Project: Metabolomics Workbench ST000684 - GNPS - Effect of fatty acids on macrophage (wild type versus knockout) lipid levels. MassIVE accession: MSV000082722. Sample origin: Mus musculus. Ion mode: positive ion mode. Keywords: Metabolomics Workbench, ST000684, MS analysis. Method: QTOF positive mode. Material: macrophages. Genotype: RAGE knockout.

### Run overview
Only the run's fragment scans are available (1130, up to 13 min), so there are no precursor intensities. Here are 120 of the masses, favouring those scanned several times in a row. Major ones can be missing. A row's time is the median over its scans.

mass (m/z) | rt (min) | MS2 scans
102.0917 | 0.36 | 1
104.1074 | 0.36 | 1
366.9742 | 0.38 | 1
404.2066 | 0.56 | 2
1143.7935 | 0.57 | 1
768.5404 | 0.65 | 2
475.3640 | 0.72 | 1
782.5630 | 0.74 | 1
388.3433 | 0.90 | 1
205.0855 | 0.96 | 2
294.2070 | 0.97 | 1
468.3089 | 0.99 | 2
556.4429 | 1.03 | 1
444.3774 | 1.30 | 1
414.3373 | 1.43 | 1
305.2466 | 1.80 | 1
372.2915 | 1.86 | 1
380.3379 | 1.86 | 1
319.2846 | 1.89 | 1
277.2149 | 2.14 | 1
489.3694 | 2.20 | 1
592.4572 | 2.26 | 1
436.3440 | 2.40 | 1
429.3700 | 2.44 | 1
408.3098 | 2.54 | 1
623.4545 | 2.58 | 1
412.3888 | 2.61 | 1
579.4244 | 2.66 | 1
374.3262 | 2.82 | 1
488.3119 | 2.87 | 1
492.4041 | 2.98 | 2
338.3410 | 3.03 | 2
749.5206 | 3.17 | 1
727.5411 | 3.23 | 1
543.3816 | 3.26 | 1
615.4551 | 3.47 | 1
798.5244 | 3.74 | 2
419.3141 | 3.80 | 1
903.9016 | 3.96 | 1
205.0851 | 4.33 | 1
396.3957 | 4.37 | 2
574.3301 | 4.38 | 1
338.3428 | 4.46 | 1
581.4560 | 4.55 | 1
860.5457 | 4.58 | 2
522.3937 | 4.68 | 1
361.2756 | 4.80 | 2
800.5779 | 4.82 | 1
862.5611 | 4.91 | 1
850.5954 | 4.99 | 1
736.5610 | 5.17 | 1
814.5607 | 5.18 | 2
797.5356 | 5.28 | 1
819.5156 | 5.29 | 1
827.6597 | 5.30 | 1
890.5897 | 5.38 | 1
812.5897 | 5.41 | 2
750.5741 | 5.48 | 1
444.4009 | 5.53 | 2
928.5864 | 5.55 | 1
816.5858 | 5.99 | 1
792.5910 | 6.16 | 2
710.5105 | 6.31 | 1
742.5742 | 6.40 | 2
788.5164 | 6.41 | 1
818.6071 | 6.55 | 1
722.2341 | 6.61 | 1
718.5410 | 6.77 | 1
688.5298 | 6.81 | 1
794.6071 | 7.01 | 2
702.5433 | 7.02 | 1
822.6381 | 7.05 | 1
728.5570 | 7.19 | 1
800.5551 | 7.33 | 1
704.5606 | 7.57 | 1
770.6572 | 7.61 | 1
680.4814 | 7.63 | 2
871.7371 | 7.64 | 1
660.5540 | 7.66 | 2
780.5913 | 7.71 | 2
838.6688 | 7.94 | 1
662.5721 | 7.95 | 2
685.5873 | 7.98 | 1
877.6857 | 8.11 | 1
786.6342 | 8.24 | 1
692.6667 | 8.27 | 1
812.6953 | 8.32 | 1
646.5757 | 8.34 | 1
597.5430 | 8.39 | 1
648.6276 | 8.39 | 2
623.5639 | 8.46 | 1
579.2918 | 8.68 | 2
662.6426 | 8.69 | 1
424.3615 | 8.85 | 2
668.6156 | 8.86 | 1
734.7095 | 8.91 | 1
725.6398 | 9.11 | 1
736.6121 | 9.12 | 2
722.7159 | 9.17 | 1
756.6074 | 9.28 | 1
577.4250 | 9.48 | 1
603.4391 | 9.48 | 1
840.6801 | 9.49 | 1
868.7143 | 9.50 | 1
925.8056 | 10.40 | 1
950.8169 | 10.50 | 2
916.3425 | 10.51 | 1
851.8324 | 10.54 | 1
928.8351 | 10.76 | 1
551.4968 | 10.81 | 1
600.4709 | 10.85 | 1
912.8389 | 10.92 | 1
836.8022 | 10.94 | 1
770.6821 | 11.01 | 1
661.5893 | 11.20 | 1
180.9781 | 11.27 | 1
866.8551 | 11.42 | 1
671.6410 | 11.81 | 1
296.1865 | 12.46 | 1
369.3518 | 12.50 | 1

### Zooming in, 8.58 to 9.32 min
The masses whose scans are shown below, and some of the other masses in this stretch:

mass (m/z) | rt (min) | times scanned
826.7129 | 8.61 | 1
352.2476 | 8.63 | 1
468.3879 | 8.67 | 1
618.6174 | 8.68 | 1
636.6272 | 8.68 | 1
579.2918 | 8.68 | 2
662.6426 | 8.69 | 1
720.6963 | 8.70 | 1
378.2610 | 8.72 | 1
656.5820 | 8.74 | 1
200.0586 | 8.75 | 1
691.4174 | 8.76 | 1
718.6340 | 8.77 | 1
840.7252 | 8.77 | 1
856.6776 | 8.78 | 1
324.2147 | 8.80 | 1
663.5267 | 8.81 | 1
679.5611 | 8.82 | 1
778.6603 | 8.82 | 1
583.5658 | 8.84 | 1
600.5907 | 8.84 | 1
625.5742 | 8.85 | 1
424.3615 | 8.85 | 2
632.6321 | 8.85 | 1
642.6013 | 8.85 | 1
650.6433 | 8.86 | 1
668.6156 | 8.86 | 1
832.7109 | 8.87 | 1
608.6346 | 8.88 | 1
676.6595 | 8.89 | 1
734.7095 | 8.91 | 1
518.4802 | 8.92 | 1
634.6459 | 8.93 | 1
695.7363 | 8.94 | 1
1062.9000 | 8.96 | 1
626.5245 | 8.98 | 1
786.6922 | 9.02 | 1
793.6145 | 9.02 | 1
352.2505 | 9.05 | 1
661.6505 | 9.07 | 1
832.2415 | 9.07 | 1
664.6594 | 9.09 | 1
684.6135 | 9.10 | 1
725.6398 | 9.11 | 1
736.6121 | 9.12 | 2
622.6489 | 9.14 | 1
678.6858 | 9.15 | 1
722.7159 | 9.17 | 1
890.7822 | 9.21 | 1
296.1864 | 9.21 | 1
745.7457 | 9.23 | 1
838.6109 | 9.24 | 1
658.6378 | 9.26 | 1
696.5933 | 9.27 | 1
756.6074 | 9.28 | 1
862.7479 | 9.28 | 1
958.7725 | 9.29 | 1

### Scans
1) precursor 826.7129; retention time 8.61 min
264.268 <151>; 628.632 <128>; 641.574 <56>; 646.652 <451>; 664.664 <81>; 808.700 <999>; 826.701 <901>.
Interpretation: Likely formula C49H95NO8 ([M+H]+, ion C49H96NO8+). Estimated probability 0.98. Class: Sphingolipids.
Assigned peaks: m/z 808.700 C49H94NO7+ loss of H2O; m/z 664.664 C43H86NO3+ loss of C6H10O5; m/z 646.652 C43H84NO2+ loss of C6H12O6; m/z 641.574 C39H77O6+ loss of C10H19NO2; m/z 264.268 C18H34N+

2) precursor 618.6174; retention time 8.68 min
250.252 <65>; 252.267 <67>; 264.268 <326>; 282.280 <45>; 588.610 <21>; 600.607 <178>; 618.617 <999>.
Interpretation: Ion formula C41H80NO2+; adduct and structure open. Estimated probability 1.00. Class: Sphingolipids.
Assigned peaks: m/z 618.617 C41H80NO2+ precursor; m/z 600.607 C41H78NO+ loss of H2O; m/z 588.610 C40H78NO+ loss of CH2O; m/z 282.280 C18H36NO+; m/z 264.268 C18H34N+; m/z 252.267 C17H34N+; m/z 250.252 C17H32N+

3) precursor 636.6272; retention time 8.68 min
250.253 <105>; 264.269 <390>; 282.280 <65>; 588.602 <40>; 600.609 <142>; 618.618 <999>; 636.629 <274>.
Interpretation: ceramide; Cer 18:1;O2/23:0; C41H81NO3; [M+H]+.
Assigned peaks: m/z 636.629 C41H82NO3+ precursor; m/z 618.618 C41H80NO2+ loss of H2O; m/z 600.609 C41H78NO+ loss of 2 H2O; m/z 282.280 C18H36NO+; m/z 264.269 C18H34N+; m/z 250.253 C17H32N+

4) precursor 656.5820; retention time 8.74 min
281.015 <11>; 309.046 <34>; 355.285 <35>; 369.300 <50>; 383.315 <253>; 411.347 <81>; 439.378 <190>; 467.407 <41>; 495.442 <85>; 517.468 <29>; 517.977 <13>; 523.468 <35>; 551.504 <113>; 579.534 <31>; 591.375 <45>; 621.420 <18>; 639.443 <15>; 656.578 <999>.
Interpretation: Level 3: TG 36:0 | C39H74O6 | [M+NH4]+.
Assigned peaks: m/z 656.578 C39H78NO6+ precursor; m/z 579.534 C37H71O4+ loss of C2H7NO2; m/z 551.504 C35H67O4+ loss of C4H11NO2; m/z 523.468 C33H63O4+ loss of C6H15NO2; m/z 495.442 C31H59O4+ loss of C8H19NO2; m/z 467.407 C29H55O4+ loss of C10H23NO2; m/z 439.378 C27H51O4+; m/z 411.347 C25H47O4+; m/z 383.315 C23H43O4+; m/z 369.300 C22H41O4+; m/z 355.285 C21H39O4+

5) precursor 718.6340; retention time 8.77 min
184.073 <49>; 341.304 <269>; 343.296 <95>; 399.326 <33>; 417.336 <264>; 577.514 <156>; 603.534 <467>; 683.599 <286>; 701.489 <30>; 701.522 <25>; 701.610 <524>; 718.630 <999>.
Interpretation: DG 18:0_24:4, C45H80O5, [M+NH4]+; diacylglycerol by its class-specific fragments.
Assigned peaks: m/z 718.630 C45H84NO5+ precursor; m/z 701.610 C45H81O5+ loss of NH3; m/z 683.599 C45H79O4+ loss of H2O + NH3; m/z 603.534 C39H71O4+ loss of C6H13NO; m/z 417.336 C27H45O3+; m/z 341.304 C21H41O3+

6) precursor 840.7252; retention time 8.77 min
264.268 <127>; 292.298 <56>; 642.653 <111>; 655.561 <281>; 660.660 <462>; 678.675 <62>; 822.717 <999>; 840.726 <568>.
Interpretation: Likely formula C50H97NO8 ([M+H]+, ion C50H98NO8+). Estimated probability 0.98. Class: Sphingolipids.
Assigned peaks: m/z 840.726 C50H98NO8+ precursor; m/z 822.717 C50H96NO7+ loss of H2O; m/z 678.675 C44H88NO3+ loss of C6H10O5; m/z 642.653 C44H84NO+ loss of C6H14O7; m/z 292.298 C20H38N+; m/z 264.268 C18H34N+

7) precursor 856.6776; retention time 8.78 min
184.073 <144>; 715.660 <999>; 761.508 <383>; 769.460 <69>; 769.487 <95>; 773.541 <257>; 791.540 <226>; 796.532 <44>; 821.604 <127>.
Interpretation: Ion formula C49H95NO8P+; adduct and structure open. Estimated probability 0.93. Class: Glycerophospholipids.
Assigned peaks: m/z 715.660 C47H87O4+ loss of C2H8NO4P; m/z 184.073 C5H15NO4P+

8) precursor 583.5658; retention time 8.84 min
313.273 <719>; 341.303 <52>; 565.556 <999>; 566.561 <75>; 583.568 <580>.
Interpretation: Ion formula C37H75O4+; adduct and structure open. Estimated probability 1.00.
Assigned peaks: m/z 583.568 C37H75O4+ precursor; m/z 565.556 C37H73O3+ loss of H2O; m/z 341.303 C21H41O3+; m/z 313.273 C19H37O3+

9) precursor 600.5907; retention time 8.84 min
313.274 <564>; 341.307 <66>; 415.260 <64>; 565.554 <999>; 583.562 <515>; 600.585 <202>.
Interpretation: Likely formula C37H74O4 ([M+NH4]+, ion C37H78NO4+). Estimated probability 0.99. Class: Glycerolipids.
Assigned peaks: m/z 583.562 C37H75O4+ loss of NH3; m/z 565.554 C37H73O3+ loss of H2O + NH3; m/z 313.274 C19H37O3+

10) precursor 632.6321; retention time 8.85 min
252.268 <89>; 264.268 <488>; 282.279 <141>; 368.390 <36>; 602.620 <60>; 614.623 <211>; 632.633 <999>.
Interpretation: Ion formula C42H82NO2+; adduct and structure open. Estimated probability 1.00. Class: Sphingolipids.
Assigned peaks: m/z 632.633 C42H82NO2+ precursor; m/z 614.623 C42H80NO+ loss of H2O; m/z 602.620 C41H80NO+ loss of CH2O; m/z 368.390 C24H50NO+; m/z 282.279 C18H36NO+; m/z 264.268 C18H34N+; m/z 252.268 C17H34N+

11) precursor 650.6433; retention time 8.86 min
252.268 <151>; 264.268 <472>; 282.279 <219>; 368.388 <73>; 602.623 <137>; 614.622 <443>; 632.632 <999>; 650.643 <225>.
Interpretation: The fragments point to ceramide: Cer 18:1;O2/24:0, C42H83NO3, [M+H]+.
Assigned peaks: m/z 650.643 C42H84NO3+ precursor; m/z 632.632 C42H82NO2+ loss of H2O; m/z 614.622 C42H80NO+ loss of 2 H2O; m/z 602.623 C41H80NO+ loss of CH4O2; m/z 368.388 C24H50NO+; m/z 282.279 C18H36NO+; m/z 264.268 C18H34N+; m/z 252.268 C17H34N+

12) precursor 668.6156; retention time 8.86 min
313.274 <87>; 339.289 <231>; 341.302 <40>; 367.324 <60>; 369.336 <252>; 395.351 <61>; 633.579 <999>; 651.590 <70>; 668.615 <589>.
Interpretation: diacylglycerol; DG 38:1; C41H78O5; [M+NH4]+.
Assigned peaks: m/z 668.615 C41H82NO5+ precursor; m/z 651.590 C41H79O5+ loss of NH3; m/z 633.579 C41H77O4+ loss of H2O + NH3; m/z 395.351 C25H47O3+; m/z 369.336 C23H45O3+; m/z 339.289 C21H39O3+; m/z 313.274 C19H37O3+

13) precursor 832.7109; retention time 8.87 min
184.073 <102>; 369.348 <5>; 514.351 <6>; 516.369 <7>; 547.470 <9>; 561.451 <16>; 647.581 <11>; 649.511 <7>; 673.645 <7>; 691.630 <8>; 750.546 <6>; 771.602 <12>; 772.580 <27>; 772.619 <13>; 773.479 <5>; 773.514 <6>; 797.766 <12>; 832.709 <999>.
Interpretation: Level 3: PC O-40:0 | C48H98NO7P | [M+H]+. Sum composition; the individual chains are not resolved.
Assigned peaks: m/z 832.709 C48H99NO7P+ precursor; m/z 184.073 C5H15NO4P+

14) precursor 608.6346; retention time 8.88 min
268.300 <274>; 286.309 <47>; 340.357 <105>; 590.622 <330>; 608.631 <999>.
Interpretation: Likely formula C40H81NO2 ([M+H]+, ion C40H82NO2+). Estimated probability 1.00. Class: Fatty Acyls.
Assigned peaks: m/z 608.631 C40H82NO2+ precursor; m/z 590.622 C40H80NO+ loss of H2O; m/z 340.357 C22H46NO+; m/z 286.309 C18H40NO+; m/z 268.300 C18H38N+

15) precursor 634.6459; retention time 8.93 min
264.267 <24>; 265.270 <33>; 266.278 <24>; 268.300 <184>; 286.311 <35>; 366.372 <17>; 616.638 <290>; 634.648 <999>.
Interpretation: Likely formula C42H83NO2 ([M+H]+, ion C42H84NO2+). Estimated probability 0.96.
Assigned peaks: m/z 634.648 C42H84NO2+ precursor; m/z 616.638 C42H82NO+ loss of H2O; m/z 366.372 C24H48NO+; m/z 286.311 C18H40NO+; m/z 268.300 C18H38N+; m/z 264.267 C18H34N+

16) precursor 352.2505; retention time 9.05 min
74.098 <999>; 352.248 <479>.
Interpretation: Ion formula C20H34NO4+; adduct and structure open. Estimated probability 0.95.
Assigned peaks: m/z 352.248 C20H34NO4+ precursor; m/z 74.098 C4H12N+

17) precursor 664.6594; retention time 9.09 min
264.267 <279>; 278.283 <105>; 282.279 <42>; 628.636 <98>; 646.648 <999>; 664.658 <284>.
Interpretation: Likely formula C43H85NO3 ([M+H]+, ion C43H86NO3+). Estimated probability 0.99. Class: Sphingolipids.
Assigned peaks: m/z 664.658 C43H86NO3+ precursor; m/z 646.648 C43H84NO2+ loss of H2O; m/z 628.636 C43H82NO+ loss of 2 H2O; m/z 282.279 C18H36NO+; m/z 278.283 C19H36N+; m/z 264.267 C18H34N+

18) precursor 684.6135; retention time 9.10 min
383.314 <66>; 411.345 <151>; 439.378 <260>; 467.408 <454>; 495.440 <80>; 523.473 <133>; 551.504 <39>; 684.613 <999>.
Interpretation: triacylglycerol; TG 38:0; C41H78O6; [M+NH4]+.
Assigned peaks: m/z 684.613 C41H82NO6+ precursor; m/z 551.504 C35H67O4+ loss of C6H15NO2; m/z 523.473 C33H63O4+ loss of C8H19NO2; m/z 495.440 C31H59O4+ loss of C10H23NO2; m/z 467.408 C29H55O4+; m/z 439.378 C27H51O4+; m/z 411.345 C25H47O4+; m/z 383.314 C23H43O4+

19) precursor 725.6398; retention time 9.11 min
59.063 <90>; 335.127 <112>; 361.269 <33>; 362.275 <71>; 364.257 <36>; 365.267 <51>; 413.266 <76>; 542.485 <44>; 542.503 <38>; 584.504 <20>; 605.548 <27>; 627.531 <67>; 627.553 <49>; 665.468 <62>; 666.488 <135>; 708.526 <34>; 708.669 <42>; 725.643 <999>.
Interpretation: Ion formula C43H85N2O6+; adduct and structure open. This ion alone may not settle the call.

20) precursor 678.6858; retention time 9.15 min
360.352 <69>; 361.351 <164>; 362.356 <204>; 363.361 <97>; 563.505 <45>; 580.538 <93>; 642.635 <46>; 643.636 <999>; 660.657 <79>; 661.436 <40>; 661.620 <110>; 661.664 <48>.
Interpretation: Reads as inorganic or metal-containing ion. This scan alone may not settle the call. Estimated probability 0.76.

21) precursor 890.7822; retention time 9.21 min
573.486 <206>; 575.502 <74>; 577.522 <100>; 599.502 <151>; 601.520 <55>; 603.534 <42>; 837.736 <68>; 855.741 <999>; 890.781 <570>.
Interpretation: Likely formula C55H100O7 ([M+NH4]+, ion C55H104NO7+). Estimated probability 0.99. Class: Glycerolipids.
Assigned peaks: m/z 890.781 C55H104NO7+ precursor; m/z 855.741 C55H99O6+ loss of H2O + NH3; m/z 837.736 C55H97O5+ loss of 2 H2O + NH3; m/z 603.534 C39H71O4+; m/z 601.520 C39H69O4+; m/z 577.522 C37H69O4+; m/z 575.502 C37H67O4+; m/z 573.486 C37H65O4+

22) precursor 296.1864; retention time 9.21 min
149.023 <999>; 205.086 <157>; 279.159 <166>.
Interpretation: [M+NH4]+ of C16H22O4; probably Dibutyl phthalate, CCCCOC(=O)c1ccccc1C(=O)OCCCC or a near isomer. Estimated probability 0.90. Class: Benzene and substituted derivatives.
Assigned peaks: m/z 279.159 C16H23O4+ loss of NH3; m/z 149.023 C8H5O3+
Chance of each structure for C16H22O4 [M+NH4]+: 0.45 Dibutyl phthalate, CCCCOC(=O)c1ccccc1C(=O)OCCCC; 0.03 Diisobutyl phthalate, CC(C)COC(=O)c1ccccc1C(=O)OCC(C)C; 0.52 none of these

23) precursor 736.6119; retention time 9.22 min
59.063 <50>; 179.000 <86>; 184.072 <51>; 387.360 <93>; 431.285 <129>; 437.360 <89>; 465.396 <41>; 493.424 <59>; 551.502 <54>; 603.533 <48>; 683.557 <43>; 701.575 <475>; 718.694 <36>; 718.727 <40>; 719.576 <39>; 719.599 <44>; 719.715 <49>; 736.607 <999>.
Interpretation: Ranked ion formulas (unconfirmed): C44H82NO7+ 0.23. Neutral losses: H2O + NH3 to 701.575.

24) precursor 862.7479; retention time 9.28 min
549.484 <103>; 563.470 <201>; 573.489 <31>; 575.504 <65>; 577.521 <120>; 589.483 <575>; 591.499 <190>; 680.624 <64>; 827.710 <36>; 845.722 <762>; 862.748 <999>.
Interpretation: Likely formula C53H96O7 ([M+NH4]+, ion C53H100NO7+). Estimated probability 0.97. Class: Glycerolipids.
Assigned peaks: m/z 862.748 C53H100NO7+ precursor; m/z 845.722 C53H97O7+ loss of NH3; m/z 827.710 C53H95O6+ loss of H2O + NH3; m/z 680.624 C42H82NO5+ loss of C11H18O2; m/z 591.499 C37H67O5+; m/z 589.483 C37H65O5+; m/z 577.521 C37H69O4+; m/z 575.504 C37H67O4+; m/z 573.489 C37H65O4+; m/z 563.470 C35H63O5+; m/z 549.484 C35H65O4+

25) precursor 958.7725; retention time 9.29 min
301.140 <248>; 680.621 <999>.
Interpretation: Tentative composition C56H105NNaO9+. This ion alone may not settle the call. Estimated probability 0.68.
Assigned peaks: m/z 301.140 C16H22NaO4+

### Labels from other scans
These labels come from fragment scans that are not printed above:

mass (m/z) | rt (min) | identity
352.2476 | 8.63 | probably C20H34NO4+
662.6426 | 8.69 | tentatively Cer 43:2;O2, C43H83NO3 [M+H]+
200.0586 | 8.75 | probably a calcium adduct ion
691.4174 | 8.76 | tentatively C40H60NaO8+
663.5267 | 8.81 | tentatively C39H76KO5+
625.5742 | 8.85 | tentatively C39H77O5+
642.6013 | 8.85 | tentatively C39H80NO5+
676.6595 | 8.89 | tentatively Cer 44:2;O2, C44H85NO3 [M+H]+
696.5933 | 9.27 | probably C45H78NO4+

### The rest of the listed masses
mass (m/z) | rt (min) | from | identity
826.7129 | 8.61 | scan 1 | probably C49H95NO8 [M+H]+
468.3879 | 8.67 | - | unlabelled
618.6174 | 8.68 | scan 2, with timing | probably [M+H-H2O]+ of the molecule that gives 636.6272 (Cer 18:1;O2/23:0)
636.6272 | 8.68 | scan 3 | Cer 18:1;O2/23:0, C41H81NO3 [M+H]+
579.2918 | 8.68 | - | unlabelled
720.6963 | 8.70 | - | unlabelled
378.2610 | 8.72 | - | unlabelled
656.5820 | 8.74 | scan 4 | TG 36:0, C39H74O6 [M+NH4]+
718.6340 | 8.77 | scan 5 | DG 18:0_24:4, C45H80O5 [M+NH4]+
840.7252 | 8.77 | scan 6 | probably C50H97NO8 [M+H]+
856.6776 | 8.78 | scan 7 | C49H95NO8P+
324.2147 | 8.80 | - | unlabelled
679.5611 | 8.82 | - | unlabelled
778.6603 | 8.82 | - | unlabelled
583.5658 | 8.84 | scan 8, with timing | probably [M+H]+ of the molecule that gives 600.5907 (C37H74O4)
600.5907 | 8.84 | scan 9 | probably C37H74O4 [M+NH4]+
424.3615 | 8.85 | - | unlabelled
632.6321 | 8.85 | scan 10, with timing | probably [M+H-H2O]+ of the molecule that gives 650.6433 (Cer 18:1;O2/24:0)
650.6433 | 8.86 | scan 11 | Cer 18:1;O2/24:0, C42H83NO3 [M+H]+
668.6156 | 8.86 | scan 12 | DG 38:1, C41H78O5 [M+NH4]+
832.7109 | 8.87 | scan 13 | PC O-40:0, C48H98NO7P [M+H]+
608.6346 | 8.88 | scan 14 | probably C40H81NO2 [M+H]+
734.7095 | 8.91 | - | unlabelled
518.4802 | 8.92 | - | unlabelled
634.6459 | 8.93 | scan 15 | probably C42H83NO2 [M+H]+
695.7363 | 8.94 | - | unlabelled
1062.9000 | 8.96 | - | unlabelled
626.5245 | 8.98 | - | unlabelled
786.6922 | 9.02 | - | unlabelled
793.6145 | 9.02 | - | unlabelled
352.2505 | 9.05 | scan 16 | C20H34NO4+
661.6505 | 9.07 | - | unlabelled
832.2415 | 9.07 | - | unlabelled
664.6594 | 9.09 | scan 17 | probably C43H85NO3 [M+H]+
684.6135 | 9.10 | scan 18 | TG 38:0, C41H78O6 [M+NH4]+
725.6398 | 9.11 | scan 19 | probably C43H85N2O6+
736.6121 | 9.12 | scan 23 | unlabelled
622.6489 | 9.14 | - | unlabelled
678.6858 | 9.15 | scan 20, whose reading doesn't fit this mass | unlabelled
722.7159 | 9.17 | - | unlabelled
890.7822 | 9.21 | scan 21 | probably C55H100O7 [M+NH4]+
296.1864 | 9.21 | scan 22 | likely Dibutyl phthalate or an isomer, C16H22O4 [M+NH4]+, usually a lab contaminant
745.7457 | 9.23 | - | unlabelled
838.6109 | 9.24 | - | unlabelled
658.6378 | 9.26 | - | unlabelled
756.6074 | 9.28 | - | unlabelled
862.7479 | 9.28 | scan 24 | probably C53H96O7 [M+NH4]+
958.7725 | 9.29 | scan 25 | tentatively C56H105NNaO9+

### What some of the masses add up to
- At 8.68 min, 2 masses probably come from one molecule, Cer 18:1;O2/23:0 (C41H81NO3): 636.6272 [M+H]+ and 618.6174 [M+H-H2O]+.
- At 8.84 min, 2 masses probably come from one molecule, C37H74O4: 600.5907 [M+NH4]+ and 583.5658 [M+H]+.
- At 8.86 min, 2 masses probably come from one molecule, Cer 18:1;O2/24:0 (C42H83NO3): 650.6433 [M+H]+ and 632.6321 [M+H-H2O]+.